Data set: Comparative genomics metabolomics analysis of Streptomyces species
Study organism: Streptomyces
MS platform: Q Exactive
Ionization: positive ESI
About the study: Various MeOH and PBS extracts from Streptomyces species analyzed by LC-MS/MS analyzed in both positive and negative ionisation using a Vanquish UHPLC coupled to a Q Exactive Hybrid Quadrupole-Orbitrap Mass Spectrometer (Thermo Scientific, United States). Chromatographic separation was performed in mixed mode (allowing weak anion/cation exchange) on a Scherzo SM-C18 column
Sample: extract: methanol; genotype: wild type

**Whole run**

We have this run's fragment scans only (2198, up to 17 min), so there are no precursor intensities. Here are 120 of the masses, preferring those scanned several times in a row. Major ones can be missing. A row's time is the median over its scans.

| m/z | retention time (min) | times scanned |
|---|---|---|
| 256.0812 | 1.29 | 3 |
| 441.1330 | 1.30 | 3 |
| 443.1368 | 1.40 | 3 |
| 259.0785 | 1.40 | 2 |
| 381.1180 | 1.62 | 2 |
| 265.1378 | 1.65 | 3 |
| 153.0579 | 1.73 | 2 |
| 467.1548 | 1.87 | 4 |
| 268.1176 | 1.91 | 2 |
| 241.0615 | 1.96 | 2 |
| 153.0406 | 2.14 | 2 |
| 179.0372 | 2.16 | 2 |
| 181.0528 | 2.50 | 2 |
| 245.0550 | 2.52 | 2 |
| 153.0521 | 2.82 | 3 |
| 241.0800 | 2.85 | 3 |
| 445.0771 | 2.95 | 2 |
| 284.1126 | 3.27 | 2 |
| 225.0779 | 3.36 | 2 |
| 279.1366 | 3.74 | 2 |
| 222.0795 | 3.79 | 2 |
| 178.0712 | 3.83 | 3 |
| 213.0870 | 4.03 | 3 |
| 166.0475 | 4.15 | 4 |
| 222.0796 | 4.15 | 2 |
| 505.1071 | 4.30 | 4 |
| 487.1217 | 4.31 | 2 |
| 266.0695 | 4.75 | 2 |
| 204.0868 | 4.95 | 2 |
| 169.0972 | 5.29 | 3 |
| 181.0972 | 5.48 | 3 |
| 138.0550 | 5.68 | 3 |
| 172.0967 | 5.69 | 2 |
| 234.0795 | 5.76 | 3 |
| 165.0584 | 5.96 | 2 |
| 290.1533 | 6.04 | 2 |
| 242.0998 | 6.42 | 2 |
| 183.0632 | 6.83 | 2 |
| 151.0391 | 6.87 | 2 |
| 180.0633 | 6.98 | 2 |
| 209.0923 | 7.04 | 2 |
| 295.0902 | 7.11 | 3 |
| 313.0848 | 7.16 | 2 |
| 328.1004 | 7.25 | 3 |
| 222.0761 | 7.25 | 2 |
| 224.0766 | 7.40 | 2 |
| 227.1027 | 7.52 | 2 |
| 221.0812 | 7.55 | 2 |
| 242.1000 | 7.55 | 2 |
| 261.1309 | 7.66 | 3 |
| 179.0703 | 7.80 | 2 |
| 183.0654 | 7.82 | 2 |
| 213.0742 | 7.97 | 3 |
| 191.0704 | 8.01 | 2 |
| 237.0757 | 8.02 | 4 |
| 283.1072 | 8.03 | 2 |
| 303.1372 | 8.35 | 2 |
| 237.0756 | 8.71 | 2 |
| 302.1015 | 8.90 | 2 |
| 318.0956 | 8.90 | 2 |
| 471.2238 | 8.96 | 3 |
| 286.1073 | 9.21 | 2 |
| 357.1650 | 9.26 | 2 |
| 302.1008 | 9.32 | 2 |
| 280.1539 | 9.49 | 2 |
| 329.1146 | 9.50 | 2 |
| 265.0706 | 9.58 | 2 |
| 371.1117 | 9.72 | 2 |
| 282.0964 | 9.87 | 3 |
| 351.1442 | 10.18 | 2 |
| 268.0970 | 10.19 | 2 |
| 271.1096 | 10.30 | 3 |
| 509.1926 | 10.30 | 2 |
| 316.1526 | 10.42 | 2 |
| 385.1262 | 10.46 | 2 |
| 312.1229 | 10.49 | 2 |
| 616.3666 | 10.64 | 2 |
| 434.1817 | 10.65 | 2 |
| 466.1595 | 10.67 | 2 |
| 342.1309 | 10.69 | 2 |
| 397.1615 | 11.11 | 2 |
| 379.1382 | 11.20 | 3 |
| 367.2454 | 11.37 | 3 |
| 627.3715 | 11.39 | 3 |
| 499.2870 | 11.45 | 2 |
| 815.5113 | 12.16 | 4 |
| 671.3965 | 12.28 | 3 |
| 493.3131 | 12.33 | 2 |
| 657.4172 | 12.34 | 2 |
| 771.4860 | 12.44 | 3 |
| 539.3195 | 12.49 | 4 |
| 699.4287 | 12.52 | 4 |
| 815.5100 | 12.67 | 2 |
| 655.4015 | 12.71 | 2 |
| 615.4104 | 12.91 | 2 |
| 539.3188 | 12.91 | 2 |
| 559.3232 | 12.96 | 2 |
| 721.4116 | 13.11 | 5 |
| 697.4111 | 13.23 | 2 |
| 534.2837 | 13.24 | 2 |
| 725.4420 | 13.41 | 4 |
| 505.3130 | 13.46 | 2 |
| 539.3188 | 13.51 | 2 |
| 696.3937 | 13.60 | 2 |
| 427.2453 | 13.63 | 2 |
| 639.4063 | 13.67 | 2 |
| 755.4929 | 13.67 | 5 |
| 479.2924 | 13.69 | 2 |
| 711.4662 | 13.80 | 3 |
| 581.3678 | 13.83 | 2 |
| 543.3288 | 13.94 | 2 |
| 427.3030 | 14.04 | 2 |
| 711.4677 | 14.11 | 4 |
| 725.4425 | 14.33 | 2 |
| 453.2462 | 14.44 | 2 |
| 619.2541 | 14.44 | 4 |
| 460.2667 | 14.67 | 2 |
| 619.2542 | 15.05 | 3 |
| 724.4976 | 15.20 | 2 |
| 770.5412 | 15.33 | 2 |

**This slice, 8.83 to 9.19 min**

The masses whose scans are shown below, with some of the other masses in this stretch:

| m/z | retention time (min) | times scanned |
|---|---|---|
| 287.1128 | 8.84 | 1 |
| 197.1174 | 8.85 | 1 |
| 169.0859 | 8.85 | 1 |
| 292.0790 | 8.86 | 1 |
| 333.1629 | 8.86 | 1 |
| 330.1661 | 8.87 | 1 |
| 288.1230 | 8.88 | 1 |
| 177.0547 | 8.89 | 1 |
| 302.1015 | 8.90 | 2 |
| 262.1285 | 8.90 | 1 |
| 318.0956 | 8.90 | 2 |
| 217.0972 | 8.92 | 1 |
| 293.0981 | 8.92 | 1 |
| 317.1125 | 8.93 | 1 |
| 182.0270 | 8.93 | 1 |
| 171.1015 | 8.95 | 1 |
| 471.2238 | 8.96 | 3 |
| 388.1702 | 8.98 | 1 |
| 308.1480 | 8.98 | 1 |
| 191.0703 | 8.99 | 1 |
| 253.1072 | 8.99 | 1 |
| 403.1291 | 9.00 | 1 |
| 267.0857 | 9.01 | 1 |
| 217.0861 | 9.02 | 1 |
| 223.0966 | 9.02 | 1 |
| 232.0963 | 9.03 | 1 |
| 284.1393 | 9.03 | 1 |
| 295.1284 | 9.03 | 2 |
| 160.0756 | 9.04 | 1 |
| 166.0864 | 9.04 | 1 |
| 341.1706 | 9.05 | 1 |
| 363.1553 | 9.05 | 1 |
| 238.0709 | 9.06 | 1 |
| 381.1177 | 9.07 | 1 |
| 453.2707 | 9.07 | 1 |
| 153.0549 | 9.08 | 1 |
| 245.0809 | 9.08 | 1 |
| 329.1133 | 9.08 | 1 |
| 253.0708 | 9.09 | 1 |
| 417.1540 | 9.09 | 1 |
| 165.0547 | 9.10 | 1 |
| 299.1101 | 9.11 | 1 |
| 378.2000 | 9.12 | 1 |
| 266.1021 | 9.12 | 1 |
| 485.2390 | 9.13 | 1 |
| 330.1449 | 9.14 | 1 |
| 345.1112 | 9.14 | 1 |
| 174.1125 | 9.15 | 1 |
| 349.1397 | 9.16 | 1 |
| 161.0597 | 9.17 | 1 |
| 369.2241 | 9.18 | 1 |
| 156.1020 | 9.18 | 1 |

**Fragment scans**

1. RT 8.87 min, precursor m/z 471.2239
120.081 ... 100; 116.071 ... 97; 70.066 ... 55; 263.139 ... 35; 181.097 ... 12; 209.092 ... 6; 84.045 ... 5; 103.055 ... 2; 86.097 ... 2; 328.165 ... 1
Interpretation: Ion C24H31N4O6+, likely [M+H]+ of C24H30N4O6; structure open. (p = 0.95). Likely class: Polypeptides.
Possible structures (probability): O=C1CCC(C(=O)N2CCCC2C(=O)NC(Cc2ccccc2)C(=O)N2CCCC2C(=O)O)N1 as [M+H]+ (in silico) (0.07); O=C1CCC(C(=O)N2CCCC2C(=O)N2CCCC2C(=O)NC(Cc2ccccc2)C(=O)O)N1 as [M+H]+ (in silico) (0.05); NC(CCC(=O)O)C(=O)N1CCCC1C(=O)NC(Cc1ccccc1)C(=O)N1CCCC1C(=O)O as [M+H-H2O]+ (in silico) (0.03); other (0.85)
Peaks: 263.139: C14H19N2O3+; 209.092: C10H13N2O3+; 181.097: C9H13N2O2+; 120.081: C8H10N+; 116.071: C5H10NO2+; 84.045: C4H6NO+; 70.066: C4H8N+

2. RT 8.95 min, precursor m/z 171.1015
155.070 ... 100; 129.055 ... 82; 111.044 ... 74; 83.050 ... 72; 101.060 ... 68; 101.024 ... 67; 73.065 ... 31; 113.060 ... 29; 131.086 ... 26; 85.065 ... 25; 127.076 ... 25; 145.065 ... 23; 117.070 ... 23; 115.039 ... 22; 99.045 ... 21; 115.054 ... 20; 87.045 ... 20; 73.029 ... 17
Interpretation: Losses from the precursor: C3H6 to 129.055, 3 H2O to 117.070, C4H8 to 115.039. Small ions: 155.070 C8H11O3+, 129.055 C6H9O3+, 127.076 C7H11O2+, 115.039 C5H7O3+, 113.060 C6H9O2+, 111.044 C6H7O2+, 101.060 C5H9O2+, 101.024 C4H5O3+, 99.045 C5H7O2+, 87.045 C4H7O2+, 85.065 C5H9O+, 83.050 C5H7O+, 73.065 C4H9O+, 73.029 C3H5O2+.

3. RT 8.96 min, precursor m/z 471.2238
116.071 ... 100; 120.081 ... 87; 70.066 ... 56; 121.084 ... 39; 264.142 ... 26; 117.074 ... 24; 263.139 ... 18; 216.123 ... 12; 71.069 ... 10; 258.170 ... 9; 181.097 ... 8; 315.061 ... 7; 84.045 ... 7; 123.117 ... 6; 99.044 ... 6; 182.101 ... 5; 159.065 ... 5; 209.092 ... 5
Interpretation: Ion C24H31N4O6+, likely [M+H]+ of C24H30N4O6; structure open. (p = 0.94).
Peaks: 315.061: C15H11N2O6+; 263.139: C14H19N2O3+; 258.170: C13H24NO4+; 216.123: C10H18NO4+; 209.092: C10H13N2O3+; 181.097: C9H13N2O2+; 159.065: C7H11O4+; 123.117: C9H15+; 120.081: C8H10N+; 116.071: C5H10NO2+; 99.044: C5H7O2+; 84.045: C4H6NO+; 70.066: C4H8N+

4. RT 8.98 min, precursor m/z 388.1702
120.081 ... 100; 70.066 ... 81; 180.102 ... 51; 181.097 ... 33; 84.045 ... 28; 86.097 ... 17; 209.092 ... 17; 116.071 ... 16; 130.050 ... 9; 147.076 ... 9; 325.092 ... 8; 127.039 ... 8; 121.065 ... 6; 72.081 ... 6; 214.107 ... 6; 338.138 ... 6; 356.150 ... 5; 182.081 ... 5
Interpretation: Ion formula probably C16H26N3O8+. A better scan would help confirm this. (p = 0.71).
Peaks: 214.107: C10H16NO4+; 209.092: C10H13N2O3+; 182.081: C9H12NO3+; 181.097: C9H13N2O2+; 180.102: C10H14NO2+; 147.076: C5H11N2O3+; 130.050: C5H8NO3+; 127.039: C6H7O3+; 121.065: C8H9O+; 120.081: C8H10N+; 116.071: C5H10NO2+; 86.097: C5H12N+; 84.045: C4H6NO+; 72.081: C4H10N+; 70.066: C4H8N+

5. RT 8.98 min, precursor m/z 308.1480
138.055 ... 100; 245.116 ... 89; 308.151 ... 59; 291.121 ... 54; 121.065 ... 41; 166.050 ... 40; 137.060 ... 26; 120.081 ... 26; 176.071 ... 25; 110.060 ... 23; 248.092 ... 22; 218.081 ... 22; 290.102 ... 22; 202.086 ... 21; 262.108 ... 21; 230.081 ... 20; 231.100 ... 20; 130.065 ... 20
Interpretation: Losses from the precursor: C2H6O to 262.108. Small ions: 138.055 C7H8NO2+, 130.065 C9H8N+, 121.065 C8H9O+, 120.081 C8H10N+, 110.060 C6H8NO+. Commonly read as 130.065 (indole methylene), 120.081 (phenylalanine immonium), though other structures fit.

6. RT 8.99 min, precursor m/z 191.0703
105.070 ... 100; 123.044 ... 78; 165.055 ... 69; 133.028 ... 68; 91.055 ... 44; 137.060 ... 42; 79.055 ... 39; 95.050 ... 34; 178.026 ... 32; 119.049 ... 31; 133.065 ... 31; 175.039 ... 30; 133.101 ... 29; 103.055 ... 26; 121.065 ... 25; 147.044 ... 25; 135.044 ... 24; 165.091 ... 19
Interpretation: Ion formula C11H11O3+; adduct and structure open. (p = 1.00).
Peaks: 175.039: C10H7O3+ loss of CH4; 165.055: C9H9O3+ loss of C2H2; 147.044: C9H7O2+ loss of C2H4O; 137.060: C8H9O2+ loss of C3H2O; 135.044: C8H7O2+ loss of C3H4O; 133.065: C9H9O+ loss of C2H2O2; 133.028: C8H5O2+ loss of C3H6O; 123.044: C7H7O2+ loss of C4H4O; 121.065: C8H9O+ loss of C3H2O2; 119.049: C8H7O+ loss of C3H4O2; 105.070: C8H9+ loss of C3H2O3; 103.055: C8H7+ loss of C3H4O3; 95.050: C6H7O+ loss of C5H4O2; 91.055: C7H7+; 79.055: C6H7+

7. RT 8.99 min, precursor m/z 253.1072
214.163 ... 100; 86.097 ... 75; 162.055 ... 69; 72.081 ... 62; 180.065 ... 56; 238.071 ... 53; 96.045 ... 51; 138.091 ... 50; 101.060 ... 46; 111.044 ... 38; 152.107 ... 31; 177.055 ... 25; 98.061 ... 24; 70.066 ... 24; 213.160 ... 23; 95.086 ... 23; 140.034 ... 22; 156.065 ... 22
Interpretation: Small ions: 111.044 C6H7O2+, 101.060 C5H9O2+, 98.061 C5H8NO+, 96.045 C5H6NO+, 95.086 C7H11+, 86.097 C5H12N+, 72.081 C4H10N+, 70.066 C4H8N+. Commonly read as 86.097 (leucine or isoleucine immonium), 70.066 (proline immonium), though other structures fit.

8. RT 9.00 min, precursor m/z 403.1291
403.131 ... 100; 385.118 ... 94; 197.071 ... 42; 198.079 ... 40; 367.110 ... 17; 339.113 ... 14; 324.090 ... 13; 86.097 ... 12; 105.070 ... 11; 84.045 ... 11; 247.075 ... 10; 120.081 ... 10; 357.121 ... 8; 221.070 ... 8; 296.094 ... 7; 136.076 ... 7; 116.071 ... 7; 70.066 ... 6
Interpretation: Ion C23H19N2O5+, likely [M+H]+ of C23H18N2O5; structure open. (p = 0.85).
Possible structures for C23H18N2O5 [M+H]+ (probability): Saphenamycin, Cc1cccc(O)c1C(=O)OC(C)c1cccc2nc3c(C(=O)O)cccc3nc12 (0.49); Cn1cc(C2=C(c3coc4cc(CO)ccc34)C(=O)NC2=O)c2cccc(CO)c21 (0.03); other (0.48)
Peaks: 403.131: C23H19N2O5+ precursor; 385.118: C23H17N2O4+ loss of H2O; 339.113: C22H15N2O2+ loss of CH2O2 + H2O; 324.090: C21H12N2O2+•; 247.075: C17H11O2+; 198.079: C12H10N2O+•; 197.071: C12H9N2O+; 136.076: C8H10NO+; 120.081: C8H10N+; 116.071: C5H10NO2+; 105.070: C8H9+; 84.045: C4H6NO+; 70.066: C4H8N+

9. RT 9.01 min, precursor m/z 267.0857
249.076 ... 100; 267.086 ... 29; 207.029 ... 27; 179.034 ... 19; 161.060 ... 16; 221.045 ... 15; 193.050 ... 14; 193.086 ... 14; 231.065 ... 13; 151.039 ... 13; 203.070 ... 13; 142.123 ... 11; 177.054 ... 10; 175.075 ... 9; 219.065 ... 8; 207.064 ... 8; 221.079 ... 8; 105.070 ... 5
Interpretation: Ion C13H15O6+, likely [M+H]+ of C13H14O6; structure open. (p = 0.94).
Possible structures for C13H14O6 [M+H]+ (probability): Botryosphaerin A, COc1cc2cc(CC(C)O)oc(=O)c2c(O)c1O (0.09); COc1cc(O)c2c(=O)oc(CC(C)O)cc2c1O (in silico) (0.08); other (0.83)
Peaks: 267.086: C13H15O6+ precursor; 249.076: C13H13O5+ loss of H2O; 231.065: C13H11O4+ loss of 2 H2O; 221.045: C11H9O5+ loss of C2H6O; 219.065: C12H11O4+ loss of CH4O2; 207.029: C10H7O5+ loss of C3H8O; 193.086: C11H13O3+ loss of C2H2O3; 193.050: C10H9O4+ loss of C3H6O2; 179.034: C9H7O4+ loss of C4H8O2; 177.054: C10H9O3+ loss of C3H6O3; 175.075: C11H11O2+ loss of C2H4O4; 161.060: C10H9O2+; 151.039: C8H7O3+; 105.070: C8H9+

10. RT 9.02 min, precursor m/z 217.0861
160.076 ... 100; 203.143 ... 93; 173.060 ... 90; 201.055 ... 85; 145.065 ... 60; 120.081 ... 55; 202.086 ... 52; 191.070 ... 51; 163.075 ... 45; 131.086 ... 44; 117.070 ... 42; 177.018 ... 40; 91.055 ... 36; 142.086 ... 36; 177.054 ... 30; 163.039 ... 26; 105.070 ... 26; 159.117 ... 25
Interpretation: Losses from the precursor: C3H2O3 to 131.086. Small ions: 160.076 C10H10NO+, 145.065 C10H9O+, 142.086 C7H12NO2+, 131.086 C10H11+, 117.070 C9H9+, 91.055 C7H7+. Commonly read as 91.055 (benzyl or tropylium), though other structures fit.

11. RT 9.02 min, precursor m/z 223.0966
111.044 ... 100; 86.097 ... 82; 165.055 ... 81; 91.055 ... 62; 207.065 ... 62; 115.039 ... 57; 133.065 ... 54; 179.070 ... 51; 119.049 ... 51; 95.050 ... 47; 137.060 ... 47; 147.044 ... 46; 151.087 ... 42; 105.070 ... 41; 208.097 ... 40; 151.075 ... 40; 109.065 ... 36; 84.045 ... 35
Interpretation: Losses from the precursor: C5H8O4 to 91.055. Small ions: 151.087 C8H11N2O+, 115.039 C5H7O3+, 111.044 C6H7O2+, 109.065 C7H9O+, 105.070 C8H9+, 95.050 C6H7O+, 91.055 C7H7+, 86.097 C5H12N+, 84.045 C4H6NO+. Commonly read as 91.055 (benzyl or tropylium), 86.097 (leucine or isoleucine immonium), 84.045 (glutamate or glutamine fragment), though other structures fit.

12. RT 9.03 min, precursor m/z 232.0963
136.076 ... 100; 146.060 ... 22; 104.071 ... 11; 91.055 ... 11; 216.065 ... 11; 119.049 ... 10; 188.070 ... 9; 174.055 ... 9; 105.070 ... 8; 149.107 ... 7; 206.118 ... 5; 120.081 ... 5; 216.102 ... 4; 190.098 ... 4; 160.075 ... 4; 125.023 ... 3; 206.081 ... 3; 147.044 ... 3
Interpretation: Ion formula probably C13H14NO3+. (p = 0.63).
Peaks: 216.065: C12H10NO3+ loss of CH4; 188.070: C11H10NO2+ loss of C2H4O; 174.055: C10H8NO2+ loss of C3H6O; 160.075: C10H10NO+ loss of C3H4O2; 146.060: C9H8NO+ loss of C4H6O2; 136.076: C8H10NO+ loss of C5H4O2; 120.081: C8H10N+; 119.049: C8H7O+; 105.070: C8H9+; 91.055: C7H7+

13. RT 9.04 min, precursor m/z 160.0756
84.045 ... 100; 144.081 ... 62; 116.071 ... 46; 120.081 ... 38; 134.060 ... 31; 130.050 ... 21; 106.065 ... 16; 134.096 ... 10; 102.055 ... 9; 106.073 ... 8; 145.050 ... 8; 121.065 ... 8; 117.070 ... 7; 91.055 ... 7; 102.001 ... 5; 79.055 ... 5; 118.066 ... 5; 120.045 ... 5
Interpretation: Ion formula C10H10NO+; adduct and structure open. (p = 0.95).
Peaks: 134.060: C8H8NO+ loss of C2H2; 121.065: C8H9O+ loss of C2HN; 120.045: C7H6NO+ loss of C3H4; 118.066: C8H8N+ loss of C2H2O; 117.070: C9H9+ loss of HNCO; 106.065: C7H8N+ loss of C3H2O; 91.055: C7H7+ loss of C3H3NO; 84.045: C4H6NO+ loss of C6H4; 79.055: C6H7+ loss of C4H3NO

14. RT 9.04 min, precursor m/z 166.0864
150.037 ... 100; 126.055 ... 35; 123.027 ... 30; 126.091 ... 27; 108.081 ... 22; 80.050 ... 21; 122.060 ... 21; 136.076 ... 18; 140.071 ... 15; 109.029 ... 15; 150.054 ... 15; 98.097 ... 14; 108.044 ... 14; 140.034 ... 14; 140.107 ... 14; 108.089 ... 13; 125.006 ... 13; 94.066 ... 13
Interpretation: Ion formula probably C9H12NO2+.

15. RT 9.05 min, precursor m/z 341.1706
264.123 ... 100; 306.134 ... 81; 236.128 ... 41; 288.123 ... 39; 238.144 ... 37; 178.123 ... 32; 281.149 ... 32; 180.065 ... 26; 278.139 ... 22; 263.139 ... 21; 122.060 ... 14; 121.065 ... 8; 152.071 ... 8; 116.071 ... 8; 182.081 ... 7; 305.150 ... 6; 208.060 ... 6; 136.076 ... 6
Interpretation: Ion formula probably C16H25N2O6+. (p = 0.65).
Peaks: 306.134: C16H20NO5+ loss of H2O + NH3; 305.150: C16H21N2O4+ loss of 2 H2O; 288.123: C16H18NO4+ loss of 2 H2O + NH3; 281.149: C14H21N2O4+ loss of C2H4O2; 278.139: C15H20NO4+ loss of CH5NO2; 264.123: C14H18NO4+ loss of C2H7NO2; 263.139: C14H19N2O3+ loss of C2H6O3; 238.144: C13H20NO3+; 236.128: C13H18NO3+; 208.060: C10H10NO4+; 182.081: C9H12NO3+; 180.065: C9H10NO3+; 178.123: C11H16NO+; 152.071: C8H10NO2+; 136.076: C8H10NO+; 122.060: C7H8NO+; 121.065: C8H9O+; 116.071: C5H10NO2+

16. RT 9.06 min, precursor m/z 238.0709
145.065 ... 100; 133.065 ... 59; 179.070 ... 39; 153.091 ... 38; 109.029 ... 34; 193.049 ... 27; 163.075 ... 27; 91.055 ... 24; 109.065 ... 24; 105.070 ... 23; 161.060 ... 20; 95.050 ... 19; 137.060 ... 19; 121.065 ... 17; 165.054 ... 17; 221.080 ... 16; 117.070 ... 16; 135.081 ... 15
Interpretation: Ion C11H12NO5+, likely [M+H]+ of C11H11NO5; structure open. (p = 0.78).
Peaks: 193.049: C10H9O4+ loss of CH3NO; 179.070: C10H11O3+ loss of CHNO2; 165.054: C9H9O3+ loss of C2H3NO2; 163.075: C10H11O2+ loss of CHNO3; 161.060: C10H9O2+ loss of CH3NO3; 145.065: C10H9O+ loss of CH3NO4; 137.060: C8H9O2+; 135.081: C9H11O+; 133.065: C9H9O+; 121.065: C8H9O+; 117.070: C9H9+; 109.065: C7H9O+; 109.029: C6H5O2+; 105.070: C8H9+; 95.050: C6H7O+; 91.055: C7H7+

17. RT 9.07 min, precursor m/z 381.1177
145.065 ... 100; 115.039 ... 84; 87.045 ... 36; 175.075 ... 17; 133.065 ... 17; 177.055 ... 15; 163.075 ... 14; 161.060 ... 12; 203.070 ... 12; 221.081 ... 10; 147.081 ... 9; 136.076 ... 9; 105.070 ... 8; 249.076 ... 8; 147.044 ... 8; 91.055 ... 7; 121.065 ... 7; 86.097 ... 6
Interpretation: Precursor ion composition C18H21O9+; no structure assigned.
Peaks: 249.076: C13H13O5+; 221.081: C12H13O4+; 203.070: C12H11O3+; 177.055: C10H9O3+; 175.075: C11H11O2+; 163.075: C10H11O2+; 161.060: C10H9O2+; 147.081: C10H11O+; 147.044: C9H7O2+; 145.065: C10H9O+; 133.065: C9H9O+; 121.065: C8H9O+; 115.039: C5H7O3+; 105.070: C8H9+; 91.055: C7H7+; 87.045: C4H7O2+

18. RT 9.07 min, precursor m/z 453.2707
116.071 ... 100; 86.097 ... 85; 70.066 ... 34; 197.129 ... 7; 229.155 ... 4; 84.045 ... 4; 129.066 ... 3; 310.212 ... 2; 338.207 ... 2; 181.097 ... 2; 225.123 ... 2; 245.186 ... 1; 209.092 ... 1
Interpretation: Ion formula C22H37N4O6+; adduct and structure open. (p = 0.99).
Peaks: 197.129: C10H17N2O2+; 116.071: C5H10NO2+; 86.097: C5H12N+; 70.066: C4H8N+

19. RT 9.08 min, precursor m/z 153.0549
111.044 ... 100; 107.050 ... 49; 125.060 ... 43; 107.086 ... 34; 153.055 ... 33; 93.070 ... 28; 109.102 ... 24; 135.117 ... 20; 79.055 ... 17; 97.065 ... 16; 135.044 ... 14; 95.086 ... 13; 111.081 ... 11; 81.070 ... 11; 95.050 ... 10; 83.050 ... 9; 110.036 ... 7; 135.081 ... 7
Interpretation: Ion C8H9O3+, likely [M+H]+ of C8H8O3; structure open. (p = 0.72).
Possible structures for C8H8O3 [M+H]+ (probability): Vanillin, COc1cc(C=O)ccc1O (0.10); other (0.90)
Peaks: 153.055: C8H9O3+ precursor; 135.044: C8H7O2+ loss of H2O; 125.060: C7H9O2+ loss of CO; 111.044: C6H7O2+ loss of C2H2O; 107.050: C7H7O+ loss of CH2O2; 97.065: C6H9O+ loss of C2O2; 95.050: C6H7O+ loss of C2H2O2; 83.050: C5H7O+ loss of C3H2O2; 81.070: C6H9+ loss of C2O3; 79.055: C6H7+ loss of C2H2O3

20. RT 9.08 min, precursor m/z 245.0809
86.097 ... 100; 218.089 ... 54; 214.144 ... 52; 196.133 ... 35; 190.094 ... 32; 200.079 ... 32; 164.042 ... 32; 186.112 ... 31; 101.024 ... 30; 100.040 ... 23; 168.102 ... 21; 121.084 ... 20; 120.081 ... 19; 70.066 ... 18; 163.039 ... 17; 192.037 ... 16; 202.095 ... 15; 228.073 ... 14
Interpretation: Small ions: 101.024 C4H5O3+, 100.040 C4H6NO2+, 86.097 C5H12N+, 70.066 C4H8N+. Commonly read as 86.097 (leucine or isoleucine immonium), 70.066 (proline immonium), though other structures fit.

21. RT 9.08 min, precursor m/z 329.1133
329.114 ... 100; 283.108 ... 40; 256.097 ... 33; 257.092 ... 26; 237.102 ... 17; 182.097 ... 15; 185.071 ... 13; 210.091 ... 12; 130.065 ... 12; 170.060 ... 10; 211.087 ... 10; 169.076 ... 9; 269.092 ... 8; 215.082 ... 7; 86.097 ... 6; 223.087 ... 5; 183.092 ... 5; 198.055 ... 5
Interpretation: Ion C17H17N2O5+, likely [M+H]+ of C17H16N2O5; structure open. (p = 0.85).
Peaks: 329.114: C17H17N2O5+ precursor; 283.108: C16H15N2O3+ loss of CH2O2; 269.092: C15H13N2O3+ loss of C2H4O2; 257.092: C14H13N2O3+ loss of C3H4O2; 256.097: C15H14NO3+ loss of C2H3NO2; 237.102: C15H13N2O+ loss of C2H4O4; 223.087: C14H11N2O+; 215.082: C12H11N2O2+; 211.087: C13H11N2O+; 210.091: C14H12NO+; 198.055: C12H8NO2+; 185.071: C11H9N2O+; 183.092: C12H11N2+; 182.097: C13H12N+; 170.060: C11H8NO+; 169.076: C11H9N2+; 130.065: C9H8N+

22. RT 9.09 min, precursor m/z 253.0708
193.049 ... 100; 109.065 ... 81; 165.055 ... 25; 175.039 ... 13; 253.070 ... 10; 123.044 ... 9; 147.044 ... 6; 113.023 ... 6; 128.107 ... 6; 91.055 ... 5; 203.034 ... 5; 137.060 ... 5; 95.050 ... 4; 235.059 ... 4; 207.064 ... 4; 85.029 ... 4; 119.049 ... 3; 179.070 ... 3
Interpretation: Ion C12H13O6+, likely [M+H]+ of C12H12O6; structure open. (p = 0.86).
Peaks: 253.070: C12H13O6+ precursor; 203.034: C11H7O4+; 193.049: C10H9O4+ loss of C2H4O2; 175.039: C10H7O3+ loss of C2H6O3; 165.055: C9H9O3+ loss of C3H4O3; 147.044: C9H7O2+; 137.060: C8H9O2+; 123.044: C7H7O2+; 113.023: C5H5O3+; 109.065: C7H9O+; 95.050: C6H7O+; 91.055: C7H7+

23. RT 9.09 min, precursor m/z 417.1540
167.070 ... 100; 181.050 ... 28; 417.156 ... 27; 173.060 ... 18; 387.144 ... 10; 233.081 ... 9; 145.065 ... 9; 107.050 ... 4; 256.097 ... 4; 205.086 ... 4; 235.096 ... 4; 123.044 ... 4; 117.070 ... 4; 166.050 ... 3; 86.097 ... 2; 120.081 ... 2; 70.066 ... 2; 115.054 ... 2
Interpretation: Ion formula C22H25O8+; adduct and structure open. (p = 0.99). Likely class: Furanoid lignans.
Possible structures for C22H26O9 [M+H-H2O]+ (probability): Ciwujiatone, COc1cc(C(=O)C2COC(c3cc(OC)c(O)c(OC)c3)C2CO)cc(OC)c1O (0.34); other (0.66)
Peaks: 417.156: C22H25O8+ precursor; 387.144: C21H23O7+ loss of CH2O; 233.081: C13H13O4+; 181.050: C9H9O4+; 173.060: C11H9O2+; 167.070: C9H11O3+; 145.065: C10H9O+; 107.050: C7H7O+

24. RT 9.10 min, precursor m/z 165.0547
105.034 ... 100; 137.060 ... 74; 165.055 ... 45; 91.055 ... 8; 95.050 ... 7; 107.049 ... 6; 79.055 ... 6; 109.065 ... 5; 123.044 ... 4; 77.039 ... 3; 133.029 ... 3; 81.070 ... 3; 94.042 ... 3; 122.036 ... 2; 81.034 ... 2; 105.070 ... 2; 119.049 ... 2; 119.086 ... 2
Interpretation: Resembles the [M+H]+ spectrum of 2,6-Dimethoxy-4-methylphenol (COc1cc(C)cc(OC)c1O, m/z 169.0859); the precursor differs by -H4. So [M+H]+ of C9H8O3. Probably four fewer hydrogens (two more double bonds or rings); the site is not known. Treat the relationship as a lead only.
Peaks: 165.055: C9H9O3+ precursor; 137.060: C8H9O2+ loss of CO; 133.029: C8H5O2+ loss of CH4O; 109.065: C7H9O+ loss of C2O2; 107.049: C7H7O+ loss of C2H2O2; 105.034: C7H5O+ loss of C2H4O2; 95.050: C6H7O+ loss of C3H2O2; 91.055: C7H7+ loss of C2H2O3; 81.070: C6H9+ loss of C3O3; 79.055: C6H7+ loss of C3H2O3; 77.039: C6H5+ loss of C3H4O3

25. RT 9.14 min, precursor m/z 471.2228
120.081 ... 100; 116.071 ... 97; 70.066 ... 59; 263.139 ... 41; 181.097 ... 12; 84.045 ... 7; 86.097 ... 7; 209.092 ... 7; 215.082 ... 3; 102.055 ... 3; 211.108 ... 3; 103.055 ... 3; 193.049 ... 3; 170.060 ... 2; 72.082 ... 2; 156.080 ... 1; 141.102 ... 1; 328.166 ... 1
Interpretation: Ion C24H31N4O6+, likely [M+H]+ of C24H30N4O6; structure open. (p = 0.95).
Possible structures (probability): O=C1CCC(C(=O)N2CCCC2C(=O)NC(Cc2ccccc2)C(=O)N2CCCC2C(=O)O)N1 as [M+H]+ (in silico) (0.07); O=C1CCC(C(=O)N2CCCC2C(=O)N2CCCC2C(=O)NC(Cc2ccccc2)C(=O)O)N1 as [M+H]+ (in silico) (0.05); NC(CCC(=O)O)C(=O)N1CCCC1C(=O)NC(Cc1ccccc1)C(=O)N1CCCC1C(=O)O as [M+H-H2O]+ (in silico) (0.03); other (0.85)
Peaks: 263.139: C14H19N2O3+; 209.092: C10H13N2O3+; 181.097: C9H13N2O2+; 120.081: C8H10N+; 116.071: C5H10NO2+; 86.097: C5H12N+; 84.045: C4H6NO+; 70.066: C4H8N+

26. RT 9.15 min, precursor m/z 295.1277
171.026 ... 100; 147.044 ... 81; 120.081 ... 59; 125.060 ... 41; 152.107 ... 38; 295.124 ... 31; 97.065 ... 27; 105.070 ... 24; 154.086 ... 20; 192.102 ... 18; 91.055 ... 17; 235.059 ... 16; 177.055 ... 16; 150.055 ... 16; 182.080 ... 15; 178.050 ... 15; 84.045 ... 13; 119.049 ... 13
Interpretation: Small ions: 152.107 C9H14NO+, 150.055 C8H8NO2+, 125.060 C7H9O2+, 120.081 C8H10N+, 105.070 C8H9+, 97.065 C6H9O+, 91.055 C7H7+, 84.045 C4H6NO+. Commonly read as 120.081 (phenylalanine immonium), 91.055 (benzyl or tropylium), though other structures fit.

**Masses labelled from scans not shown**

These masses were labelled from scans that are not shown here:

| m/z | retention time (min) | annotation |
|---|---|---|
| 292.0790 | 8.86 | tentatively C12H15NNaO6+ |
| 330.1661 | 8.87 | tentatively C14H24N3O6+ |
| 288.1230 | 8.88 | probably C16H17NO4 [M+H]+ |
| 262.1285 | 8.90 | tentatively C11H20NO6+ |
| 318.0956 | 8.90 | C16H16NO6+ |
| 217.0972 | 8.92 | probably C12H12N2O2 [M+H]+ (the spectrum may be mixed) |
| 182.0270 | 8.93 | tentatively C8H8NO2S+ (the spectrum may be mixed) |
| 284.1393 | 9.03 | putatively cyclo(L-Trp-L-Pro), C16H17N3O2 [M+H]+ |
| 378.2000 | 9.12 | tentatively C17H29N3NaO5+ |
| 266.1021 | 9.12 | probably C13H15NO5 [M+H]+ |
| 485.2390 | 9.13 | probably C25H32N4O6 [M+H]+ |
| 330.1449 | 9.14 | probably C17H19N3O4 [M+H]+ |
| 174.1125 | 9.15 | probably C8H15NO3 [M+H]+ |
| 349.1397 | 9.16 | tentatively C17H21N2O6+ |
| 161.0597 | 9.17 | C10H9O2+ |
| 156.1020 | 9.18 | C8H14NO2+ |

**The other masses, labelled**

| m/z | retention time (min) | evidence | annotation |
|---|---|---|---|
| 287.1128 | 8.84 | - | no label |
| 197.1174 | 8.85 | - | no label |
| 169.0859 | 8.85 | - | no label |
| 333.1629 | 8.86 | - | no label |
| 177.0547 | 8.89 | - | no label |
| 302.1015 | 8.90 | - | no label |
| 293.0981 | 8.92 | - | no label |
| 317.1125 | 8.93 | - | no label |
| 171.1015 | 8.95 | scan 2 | no label |
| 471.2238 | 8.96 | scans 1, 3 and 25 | probably C24H30N4O6 [M+H]+ |
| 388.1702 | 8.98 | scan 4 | tentatively C16H26N3O8+ |
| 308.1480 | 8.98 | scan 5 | no label |
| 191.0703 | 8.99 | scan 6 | C11H11O3+ |
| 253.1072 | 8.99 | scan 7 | no label |
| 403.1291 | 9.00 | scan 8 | probably C23H18N2O5 [M+H]+ |
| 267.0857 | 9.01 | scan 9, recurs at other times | probably C13H14O6 [M+H]+ (perhaps background, or a peak's tail) |
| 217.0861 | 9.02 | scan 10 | no label |
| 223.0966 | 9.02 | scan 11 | no label |
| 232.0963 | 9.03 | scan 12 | tentatively C13H14NO3+ |
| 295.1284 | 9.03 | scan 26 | no label |
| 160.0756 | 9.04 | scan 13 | C10H10NO+ |
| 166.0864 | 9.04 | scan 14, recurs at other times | tentatively C9H12NO2+ (perhaps background, or a peak's tail) |
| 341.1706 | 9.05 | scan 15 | tentatively C16H25N2O6+ |
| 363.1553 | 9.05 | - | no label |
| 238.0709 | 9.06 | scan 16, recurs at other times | probably C11H11NO5 [M+H]+ (perhaps background, or a peak's tail) |
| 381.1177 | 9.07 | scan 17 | C18H21O9+ |
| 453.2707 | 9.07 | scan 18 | C22H37N4O6+ |
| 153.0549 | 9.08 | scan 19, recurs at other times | probably C8H8O3 [M+H]+ (perhaps background, or a peak's tail) |
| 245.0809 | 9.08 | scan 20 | no label |
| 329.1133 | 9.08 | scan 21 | probably C17H16N2O5 [M+H]+ |
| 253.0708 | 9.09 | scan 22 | probably C12H12O6 [M+H]+ |
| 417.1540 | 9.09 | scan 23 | C22H25O8+ |
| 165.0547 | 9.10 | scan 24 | probably C9H8O3 [M+H]+ |
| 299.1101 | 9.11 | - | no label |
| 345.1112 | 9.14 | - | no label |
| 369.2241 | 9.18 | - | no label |